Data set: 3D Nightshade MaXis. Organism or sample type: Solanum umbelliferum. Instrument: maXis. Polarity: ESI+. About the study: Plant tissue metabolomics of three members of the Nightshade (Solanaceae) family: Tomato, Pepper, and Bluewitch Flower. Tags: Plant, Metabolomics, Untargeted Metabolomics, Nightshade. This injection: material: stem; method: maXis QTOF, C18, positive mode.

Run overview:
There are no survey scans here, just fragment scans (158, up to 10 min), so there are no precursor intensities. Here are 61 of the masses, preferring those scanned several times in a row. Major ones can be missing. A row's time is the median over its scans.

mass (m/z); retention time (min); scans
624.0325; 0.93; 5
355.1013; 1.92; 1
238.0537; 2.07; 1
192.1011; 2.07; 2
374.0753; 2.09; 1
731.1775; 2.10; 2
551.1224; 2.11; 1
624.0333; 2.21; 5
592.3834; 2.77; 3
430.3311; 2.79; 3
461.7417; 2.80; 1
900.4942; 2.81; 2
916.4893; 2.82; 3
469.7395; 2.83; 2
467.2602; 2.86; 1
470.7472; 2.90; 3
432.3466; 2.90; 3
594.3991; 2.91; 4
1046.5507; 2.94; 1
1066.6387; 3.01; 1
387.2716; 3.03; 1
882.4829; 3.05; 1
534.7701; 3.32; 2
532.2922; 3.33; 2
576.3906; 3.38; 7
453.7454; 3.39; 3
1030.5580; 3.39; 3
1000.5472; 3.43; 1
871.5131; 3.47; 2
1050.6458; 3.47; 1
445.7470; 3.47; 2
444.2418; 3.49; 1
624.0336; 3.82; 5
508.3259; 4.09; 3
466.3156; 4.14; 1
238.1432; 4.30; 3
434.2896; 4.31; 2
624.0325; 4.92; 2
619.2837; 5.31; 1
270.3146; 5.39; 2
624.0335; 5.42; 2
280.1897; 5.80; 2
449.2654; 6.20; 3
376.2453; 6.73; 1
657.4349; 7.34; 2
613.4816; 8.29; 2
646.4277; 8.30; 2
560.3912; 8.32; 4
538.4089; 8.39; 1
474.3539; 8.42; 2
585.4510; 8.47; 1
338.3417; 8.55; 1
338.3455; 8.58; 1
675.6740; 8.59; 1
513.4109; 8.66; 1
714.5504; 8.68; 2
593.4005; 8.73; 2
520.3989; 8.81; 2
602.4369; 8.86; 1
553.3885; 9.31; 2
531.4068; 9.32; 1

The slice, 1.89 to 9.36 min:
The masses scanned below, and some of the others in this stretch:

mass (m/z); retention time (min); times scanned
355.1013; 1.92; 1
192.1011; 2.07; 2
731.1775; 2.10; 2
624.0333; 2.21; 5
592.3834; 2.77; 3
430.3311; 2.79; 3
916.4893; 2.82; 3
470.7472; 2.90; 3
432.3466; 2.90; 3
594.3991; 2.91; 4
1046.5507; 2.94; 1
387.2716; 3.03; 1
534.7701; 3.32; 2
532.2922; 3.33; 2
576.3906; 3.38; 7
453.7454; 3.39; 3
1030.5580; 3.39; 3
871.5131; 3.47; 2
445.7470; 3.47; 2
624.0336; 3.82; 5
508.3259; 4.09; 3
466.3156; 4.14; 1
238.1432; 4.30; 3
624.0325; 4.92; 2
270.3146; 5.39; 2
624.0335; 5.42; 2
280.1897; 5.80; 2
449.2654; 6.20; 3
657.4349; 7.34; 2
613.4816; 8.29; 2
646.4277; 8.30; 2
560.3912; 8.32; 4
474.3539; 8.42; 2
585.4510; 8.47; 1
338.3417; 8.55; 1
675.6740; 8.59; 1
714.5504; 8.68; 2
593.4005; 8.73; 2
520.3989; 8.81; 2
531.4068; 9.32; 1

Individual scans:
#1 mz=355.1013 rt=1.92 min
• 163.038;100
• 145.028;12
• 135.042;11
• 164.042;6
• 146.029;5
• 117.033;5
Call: [M+H]+, C16H18O9, O=C(C=Cc1ccc(O)c(O)c1)OC1CC(O)(C(=O)O)CC(O)C1O, Chlorogenic Acid [level 2] Ambiguous: Cryptochlorogenic acid (O=C(C=Cc1ccc(O)c(O)c1)OC1C(O)CC(O)(C(=O)O)CC1O) fits too.
Fragment ions: m/z 163.038 C9H7O3+ loss of C7H12O6 | m/z 145.028 C9H5O2+ | m/z 117.033 C8H5O+

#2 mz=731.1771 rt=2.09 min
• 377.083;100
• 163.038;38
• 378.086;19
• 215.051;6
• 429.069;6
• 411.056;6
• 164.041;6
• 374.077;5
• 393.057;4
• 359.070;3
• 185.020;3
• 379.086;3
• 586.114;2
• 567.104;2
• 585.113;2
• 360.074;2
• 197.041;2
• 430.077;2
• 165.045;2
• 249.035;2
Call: Ion formula C32H36NaO18+; adduct and structure open. Estimated probability 1.00. Class: Organooxygen compounds.
Fragment ions: m/z 215.051 C7H12NaO6+ | m/z 163.038 C9H7O3+

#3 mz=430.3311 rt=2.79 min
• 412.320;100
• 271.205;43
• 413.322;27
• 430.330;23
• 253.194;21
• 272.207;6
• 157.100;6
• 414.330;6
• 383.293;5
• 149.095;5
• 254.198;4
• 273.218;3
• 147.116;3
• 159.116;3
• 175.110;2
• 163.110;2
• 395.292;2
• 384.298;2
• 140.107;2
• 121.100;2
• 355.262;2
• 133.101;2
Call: Ion formula C27H44NO3+; adduct and structure open. Estimated probability 1.00.
Fragment ions: m/z 430.330 C27H44NO3+ (precursor) | m/z 412.320 C27H42NO2+ loss of H2O | m/z 383.293 C26H39O2+ loss of CH5NO | m/z 271.205 C19H27O+ loss of C8H17NO2 | m/z 253.194 C19H25+ loss of C8H19NO3 | m/z 157.100 C12H13+ | m/z 149.095 C10H13O+

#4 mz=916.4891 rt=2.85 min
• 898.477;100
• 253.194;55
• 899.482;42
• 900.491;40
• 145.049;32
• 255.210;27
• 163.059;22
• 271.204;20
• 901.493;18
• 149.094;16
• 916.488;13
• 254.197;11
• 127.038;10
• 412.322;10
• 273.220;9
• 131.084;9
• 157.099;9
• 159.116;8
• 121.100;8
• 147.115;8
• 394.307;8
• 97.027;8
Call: C45H74NO18+; most likely C45H73NO18 as [M+H]+. No structure assigned. Estimated probability 0.96. Class: Steroids and steroid derivatives.
Ranked candidates for C45H73NO18 [M+H]+: 11% CC1CNC2(OC3CC4C5CC=C6CC(OC7OC(CO)C(OC8OC(CO)C(O)C(O)C8OC8OC(CO)C(O)C(O)C8O)C(O)C7O)CCC6(C)C5CCC4(C)C3C2C)C(O)C1 (in silico) | 8% CC1CNC2(OC3CC4C5CC=C6CC(OC7OC(CO)C(O)C(OC8OC(CO)C(O)C(O)C8O)C7OC7OC(CO)C(O)C(O)C7O)CCC6(C)C5CCC4(C)C3C2C)C(O)C1 (in silico) | 81% none of these
Fragment ions: m/z 916.488 C45H74NO18+ (precursor) | m/z 898.477 C45H72NO17+ loss of H2O | m/z 412.322 C27H42NO2+ | m/z 273.220 C19H29O+ | m/z 271.204 C19H27O+ | m/z 255.210 C19H27+ | m/z 253.194 C19H25+ | m/z 163.059 C6H11O5+ | m/z 159.116 C12H15+ | m/z 145.049 C6H9O4+ | m/z 131.084 C10H11+ | m/z 127.038 C6H7O3+ | m/z 121.100 C9H13+

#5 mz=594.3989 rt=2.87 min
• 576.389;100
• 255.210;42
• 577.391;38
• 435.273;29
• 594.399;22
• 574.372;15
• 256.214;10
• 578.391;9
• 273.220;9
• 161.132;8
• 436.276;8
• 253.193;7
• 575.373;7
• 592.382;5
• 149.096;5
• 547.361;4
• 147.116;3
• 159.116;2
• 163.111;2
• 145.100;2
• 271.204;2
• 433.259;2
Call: C33H56NO8+; most likely C33H55NO8 as [M+H]+. No structure assigned. Estimated probability 0.93.
Ranked candidates for C33H55NO8 [M+H]+: 18% CC1CNC2(OC3CC4C5CCC6CC(OC7OC(CO)C(O)C(O)C7O)CCC6(C)C5CCC4(C)C3C2C)C(O)C1 (in silico) | 82% none of these
Fragment ions: m/z 594.399 C33H56NO8+ (precursor) | m/z 576.389 C33H54NO7+ loss of H2O | m/z 547.361 C32H51O7+ loss of CH5NO | m/z 435.273 C25H39O6+ loss of C8H17NO2 | m/z 273.220 C19H29O+ | m/z 255.210 C19H27+ | m/z 253.193 C19H25+ | m/z 161.132 C12H17+ | m/z 149.096 C10H13O+

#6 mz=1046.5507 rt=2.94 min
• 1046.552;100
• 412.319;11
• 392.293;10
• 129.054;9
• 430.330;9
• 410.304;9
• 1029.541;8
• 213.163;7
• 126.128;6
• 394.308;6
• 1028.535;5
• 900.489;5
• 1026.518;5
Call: C51H84NO21+; most likely C51H83NO21 as [M+H]+. No structure assigned. Estimated probability 0.95.
Fragment ions: m/z 1046.552 C51H84NO21+ (precursor) | m/z 1028.535 C51H82NO20+ loss of H2O | m/z 900.489 C45H74NO17+ loss of C6H10O4 | m/z 430.330 C27H44NO3+ | m/z 412.319 C27H42NO2+ | m/z 410.304 C27H40NO2+ | m/z 394.308 C27H40NO+ | m/z 392.293 C27H38NO+ | m/z 213.163 C16H21+ | m/z 129.054 C6H9O3+ | m/z 126.128 C8H16N+

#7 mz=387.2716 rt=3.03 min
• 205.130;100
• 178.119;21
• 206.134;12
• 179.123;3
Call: Ion formula C20H36N4NaO2+; adduct and structure open. Estimated probability 0.98.
Fragment ions: m/z 205.130 C10H18N2NaO+ loss of C10H18N2O | m/z 178.119 C9H17NNaO+

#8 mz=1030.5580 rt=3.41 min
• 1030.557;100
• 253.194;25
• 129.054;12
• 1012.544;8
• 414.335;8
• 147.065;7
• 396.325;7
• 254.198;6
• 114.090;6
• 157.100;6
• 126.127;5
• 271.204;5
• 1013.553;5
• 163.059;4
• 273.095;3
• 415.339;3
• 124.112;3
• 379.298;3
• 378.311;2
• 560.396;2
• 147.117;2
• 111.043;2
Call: C51H84NO20+; most likely C51H83NO20 as [M+H]+. No structure assigned. Estimated probability 0.96. Class: Steroids and steroid derivatives.
Fragment ions: m/z 1030.557 C51H84NO20+ (precursor) | m/z 1012.544 C51H82NO19+ loss of H2O | m/z 414.335 C27H44NO2+ | m/z 396.325 C27H42NO+ | m/z 379.298 C27H39O+ | m/z 273.095 C12H17O7+ | m/z 271.204 C19H27O+ | m/z 253.194 C19H25+ | m/z 163.059 C6H11O5+ | m/z 157.100 C12H13+ | m/z 147.117 C11H15+ | m/z 147.065 C6H11O4+ | m/z 129.054 C6H9O3+ | m/z 126.127 C8H16N+ | m/z 124.112 C8H14N+ | m/z 114.090 C6H12NO+ | m/z 111.043 C6H7O2+

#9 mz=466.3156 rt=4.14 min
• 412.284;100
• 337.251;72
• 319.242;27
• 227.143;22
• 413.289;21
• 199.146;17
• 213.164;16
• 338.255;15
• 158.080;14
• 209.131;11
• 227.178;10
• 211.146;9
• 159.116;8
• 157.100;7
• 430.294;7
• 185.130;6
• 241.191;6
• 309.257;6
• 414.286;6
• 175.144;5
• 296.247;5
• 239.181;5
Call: C26H43NO6, [M+H]+: glycocholic acid or an isomer (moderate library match). CC(CCC(=O)NCC(=O)O)C1CCC2C3C(O)CC4CC(O)CCC4(C)C3CC(O)C12C Ambiguous: glycohyocholic acid (CC(CCC(=O)NCC(=O)O)C1CCC2C3C(O)C(O)C4CC(O)CCC4(C)C3CCC12C) fits too.
Fragment ions: m/z 430.294 C26H40NO4+ loss of 2 H2O | m/z 412.284 C26H38NO3+ loss of 3 H2O | m/z 337.251 C24H33O+ | m/z 319.242 C24H31+ | m/z 239.181 C18H23+ | m/z 227.178 C17H23+ | m/z 227.143 C16H19O+ | m/z 213.164 C16H21+ | m/z 209.131 C16H17+ | m/z 159.116 C12H15+ | m/z 158.080 C7H12NO3+

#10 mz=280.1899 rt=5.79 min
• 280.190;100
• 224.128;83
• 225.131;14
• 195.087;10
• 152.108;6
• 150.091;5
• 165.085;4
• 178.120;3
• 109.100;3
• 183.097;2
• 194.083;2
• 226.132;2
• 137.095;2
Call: C16H26NO3+; most likely C16H25NO3 as [M+H]+. No structure assigned. Estimated probability 0.97.
Fragment ions: m/z 280.190 C16H26NO3+ (precursor) | m/z 224.128 C12H18NO3+ loss of C4H8 | m/z 152.108 C9H14NO+ loss of C7H12O2 | m/z 150.091 C9H12NO+ loss of C7H14O2

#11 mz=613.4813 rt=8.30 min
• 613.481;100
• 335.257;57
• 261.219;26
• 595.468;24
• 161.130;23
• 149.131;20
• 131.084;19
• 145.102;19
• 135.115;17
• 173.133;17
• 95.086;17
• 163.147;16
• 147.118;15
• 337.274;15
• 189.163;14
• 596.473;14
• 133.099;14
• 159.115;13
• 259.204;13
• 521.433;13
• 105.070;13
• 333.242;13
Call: C39H65O5+; most likely C39H64O5 as [M+H]+. No structure assigned. Estimated probability 0.95. Class: Glycerolipids.
Fragment ions: m/z 613.481 C39H65O5+ (precursor) | m/z 595.468 C39H63O4+ loss of H2O | m/z 521.433 C36H57O2+ loss of C3H8O3 | m/z 337.274 C21H37O3+ | m/z 335.257 C21H35O3+ | m/z 333.242 C21H33O3+ | m/z 259.204 C18H27O+ | m/z 189.163 C14H21+ | m/z 173.133 C13H17+ | m/z 147.118 C11H15+ | m/z 145.102 C11H13+ | m/z 135.115 C10H15+ | m/z 131.084 C10H11+ | m/z 105.070 C8H9+ | m/z 95.086 C7H11+

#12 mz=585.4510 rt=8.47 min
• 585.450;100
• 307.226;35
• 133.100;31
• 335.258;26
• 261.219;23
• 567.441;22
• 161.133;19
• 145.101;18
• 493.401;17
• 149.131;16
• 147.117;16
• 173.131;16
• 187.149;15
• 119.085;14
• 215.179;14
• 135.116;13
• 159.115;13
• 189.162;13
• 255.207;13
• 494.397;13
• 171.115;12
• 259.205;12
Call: Tentative composition C37H61O5+.
Fragment ions: m/z 585.450 C37H61O5+ (precursor) | m/z 567.441 C37H59O4+ loss of H2O | m/z 493.401 C34H53O2+ loss of C3H8O3 | m/z 335.258 C21H35O3+ | m/z 307.226 C19H31O3+ | m/z 261.219 C18H29O+ | m/z 259.205 C18H27O+ | m/z 215.179 C16H23+ | m/z 187.149 C14H19+ | m/z 173.131 C13H17+ | m/z 161.133 C12H17+ | m/z 147.117 C11H15+ | m/z 145.101 C11H13+ | m/z 135.116 C10H15+ | m/z 119.085 C9H11+

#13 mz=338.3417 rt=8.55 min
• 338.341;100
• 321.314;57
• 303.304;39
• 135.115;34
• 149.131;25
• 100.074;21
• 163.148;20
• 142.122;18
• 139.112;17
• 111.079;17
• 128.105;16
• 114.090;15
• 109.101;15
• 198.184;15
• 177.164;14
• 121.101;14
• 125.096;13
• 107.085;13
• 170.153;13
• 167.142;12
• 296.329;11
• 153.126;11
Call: Lipid FA 22:1 amide (C22H43NO, [M+H]+); chains and positions are not fixed. Estimated probability 0.97.
Fragment ions: m/z 338.341 C22H44NO+ (precursor) | m/z 321.314 C22H41O+ loss of NH3 | m/z 303.304 C22H39+ loss of H2O + NH3 | m/z 296.329 C20H42N+ loss of C2H2O | m/z 198.184 C12H24NO+ loss of C10H20 | m/z 177.164 C13H21+ | m/z 170.153 C10H20NO+ loss of C12H24 | m/z 167.142 C11H19O+ loss of C11H25N | m/z 163.148 C12H19+ | m/z 142.122 C8H16NO+ loss of C14H28 | m/z 139.112 C9H15O+ loss of C13H29N | m/z 125.096 C8H13O+ | m/z 121.101 C9H13+ | m/z 114.090 C6H12NO+ | m/z 109.101 C8H13+ | m/z 107.085 C8H11+

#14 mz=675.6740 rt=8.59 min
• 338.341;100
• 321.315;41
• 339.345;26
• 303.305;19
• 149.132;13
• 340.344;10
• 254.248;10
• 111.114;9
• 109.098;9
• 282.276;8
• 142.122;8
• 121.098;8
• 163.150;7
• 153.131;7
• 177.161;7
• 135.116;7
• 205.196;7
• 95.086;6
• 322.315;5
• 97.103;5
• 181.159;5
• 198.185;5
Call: Comes out with scan 13, and the two masses fit one molecule, C22H43NO, as [M+H]+ there and [2M+H]+ here. So this ion is probably C44H87N2O2+.
Fragment ions: m/z 338.341 C22H44NO+ | m/z 321.315 C22H41O+ | m/z 303.305 C22H39+ | m/z 254.248 C16H32NO+ | m/z 205.196 C15H25+ | m/z 198.185 C12H24NO+ | m/z 181.159 C12H21O+ | m/z 149.132 C11H17+ | m/z 142.122 C8H16NO+ | m/z 135.116 C10H15+ | m/z 121.098 C4H13N2O2+ | m/z 95.086 C7H11+

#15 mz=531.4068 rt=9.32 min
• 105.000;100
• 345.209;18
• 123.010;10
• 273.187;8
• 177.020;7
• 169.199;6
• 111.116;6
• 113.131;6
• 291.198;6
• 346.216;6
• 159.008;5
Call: C30H59O5S+; most likely C30H58O5S as [M+H]+. No structure assigned. Estimated probability 0.97.
Ranked candidates for C30H58O5S [M+H]+: 44% Didodecyl 3,3'-sulphinylbispropionate, CCCCCCCCCCCCOC(=O)CC[S+]([O-])CCC(=O)OCCCCCCCCCCCC | 4% CCCCCCCCCCCCOC(=O)CCSCCC(=O)OCCCCCCC(O)CCCCC | 3% CCCCCCCCCCCCOC(=O)CCSCC(O)C(=O)OCCCCCCCCCCCC | 3% CCCCCCCCCCCCOC(=O)CCSCCC(=O)OCCCCCCCCCCCCO (in silico) | 46% none of these
Fragment ions: m/z 345.209 C18H33O4S+ loss of C12H26O | m/z 291.198 C15H31O3S+ | m/z 273.187 C15H29O2S+ | m/z 177.020 C6H9O4S+ | m/z 123.010 C3H7O3S+ | m/z 111.116 C8H15+ | m/z 105.000 C3H5O2S+

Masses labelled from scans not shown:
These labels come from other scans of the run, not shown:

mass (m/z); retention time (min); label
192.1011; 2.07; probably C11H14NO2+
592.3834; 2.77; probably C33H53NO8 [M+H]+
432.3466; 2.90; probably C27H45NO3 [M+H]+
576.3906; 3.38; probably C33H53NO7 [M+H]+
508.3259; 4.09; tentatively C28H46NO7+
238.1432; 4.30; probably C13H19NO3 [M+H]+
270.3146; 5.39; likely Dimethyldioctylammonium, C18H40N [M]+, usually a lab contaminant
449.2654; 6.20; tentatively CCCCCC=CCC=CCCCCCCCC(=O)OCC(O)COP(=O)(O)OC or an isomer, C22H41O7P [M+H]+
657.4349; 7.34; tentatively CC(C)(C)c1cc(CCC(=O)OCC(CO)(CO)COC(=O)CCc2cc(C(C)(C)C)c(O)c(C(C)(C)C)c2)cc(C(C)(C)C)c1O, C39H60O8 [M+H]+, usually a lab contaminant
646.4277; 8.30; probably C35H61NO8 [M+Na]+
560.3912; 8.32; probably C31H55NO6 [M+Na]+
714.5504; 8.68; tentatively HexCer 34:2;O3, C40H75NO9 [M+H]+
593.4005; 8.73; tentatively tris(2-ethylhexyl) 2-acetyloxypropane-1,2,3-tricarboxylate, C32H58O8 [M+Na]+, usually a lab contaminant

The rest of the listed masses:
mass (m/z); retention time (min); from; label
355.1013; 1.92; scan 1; putatively Chlorogenic Acid or an isomer, C16H18O9 [M+H]+
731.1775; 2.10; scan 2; C32H36NaO18+
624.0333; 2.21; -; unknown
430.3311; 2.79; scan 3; C27H44NO3+
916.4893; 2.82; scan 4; probably C45H73NO18 [M+H]+
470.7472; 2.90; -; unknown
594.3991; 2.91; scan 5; probably C33H55NO8 [M+H]+
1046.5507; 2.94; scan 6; probably C51H83NO21 [M+H]+
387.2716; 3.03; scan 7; C20H36N4NaO2+
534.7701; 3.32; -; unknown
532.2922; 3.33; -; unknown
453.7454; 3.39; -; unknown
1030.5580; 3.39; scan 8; probably C51H83NO20 [M+H]+
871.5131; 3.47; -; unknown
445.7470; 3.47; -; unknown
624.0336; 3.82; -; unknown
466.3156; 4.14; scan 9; tentatively glycocholic acid or an isomer, C26H43NO6 [M+H]+
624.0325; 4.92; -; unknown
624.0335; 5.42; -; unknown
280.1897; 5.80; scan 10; probably C16H25NO3 [M+H]+
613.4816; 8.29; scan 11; probably C39H64O5 [M+H]+
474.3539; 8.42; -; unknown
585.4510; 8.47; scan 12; tentatively C37H61O5+
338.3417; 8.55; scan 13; FA 22:1 amide, C22H43NO [M+H]+, usually a lab contaminant
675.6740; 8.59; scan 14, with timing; probably [2M+H]+ of the molecule that gives 338.3417 (FA 22:1 amide), usually a lab contaminant
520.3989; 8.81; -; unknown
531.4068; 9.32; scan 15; probably C30H58O5S [M+H]+

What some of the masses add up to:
- At 8.55 min, 2 masses probably come from one molecule, FA 22:1 amide (C22H43NO), usually a lab contaminant: 338.3417 [M+H]+ and 675.6740 [2M+H]+.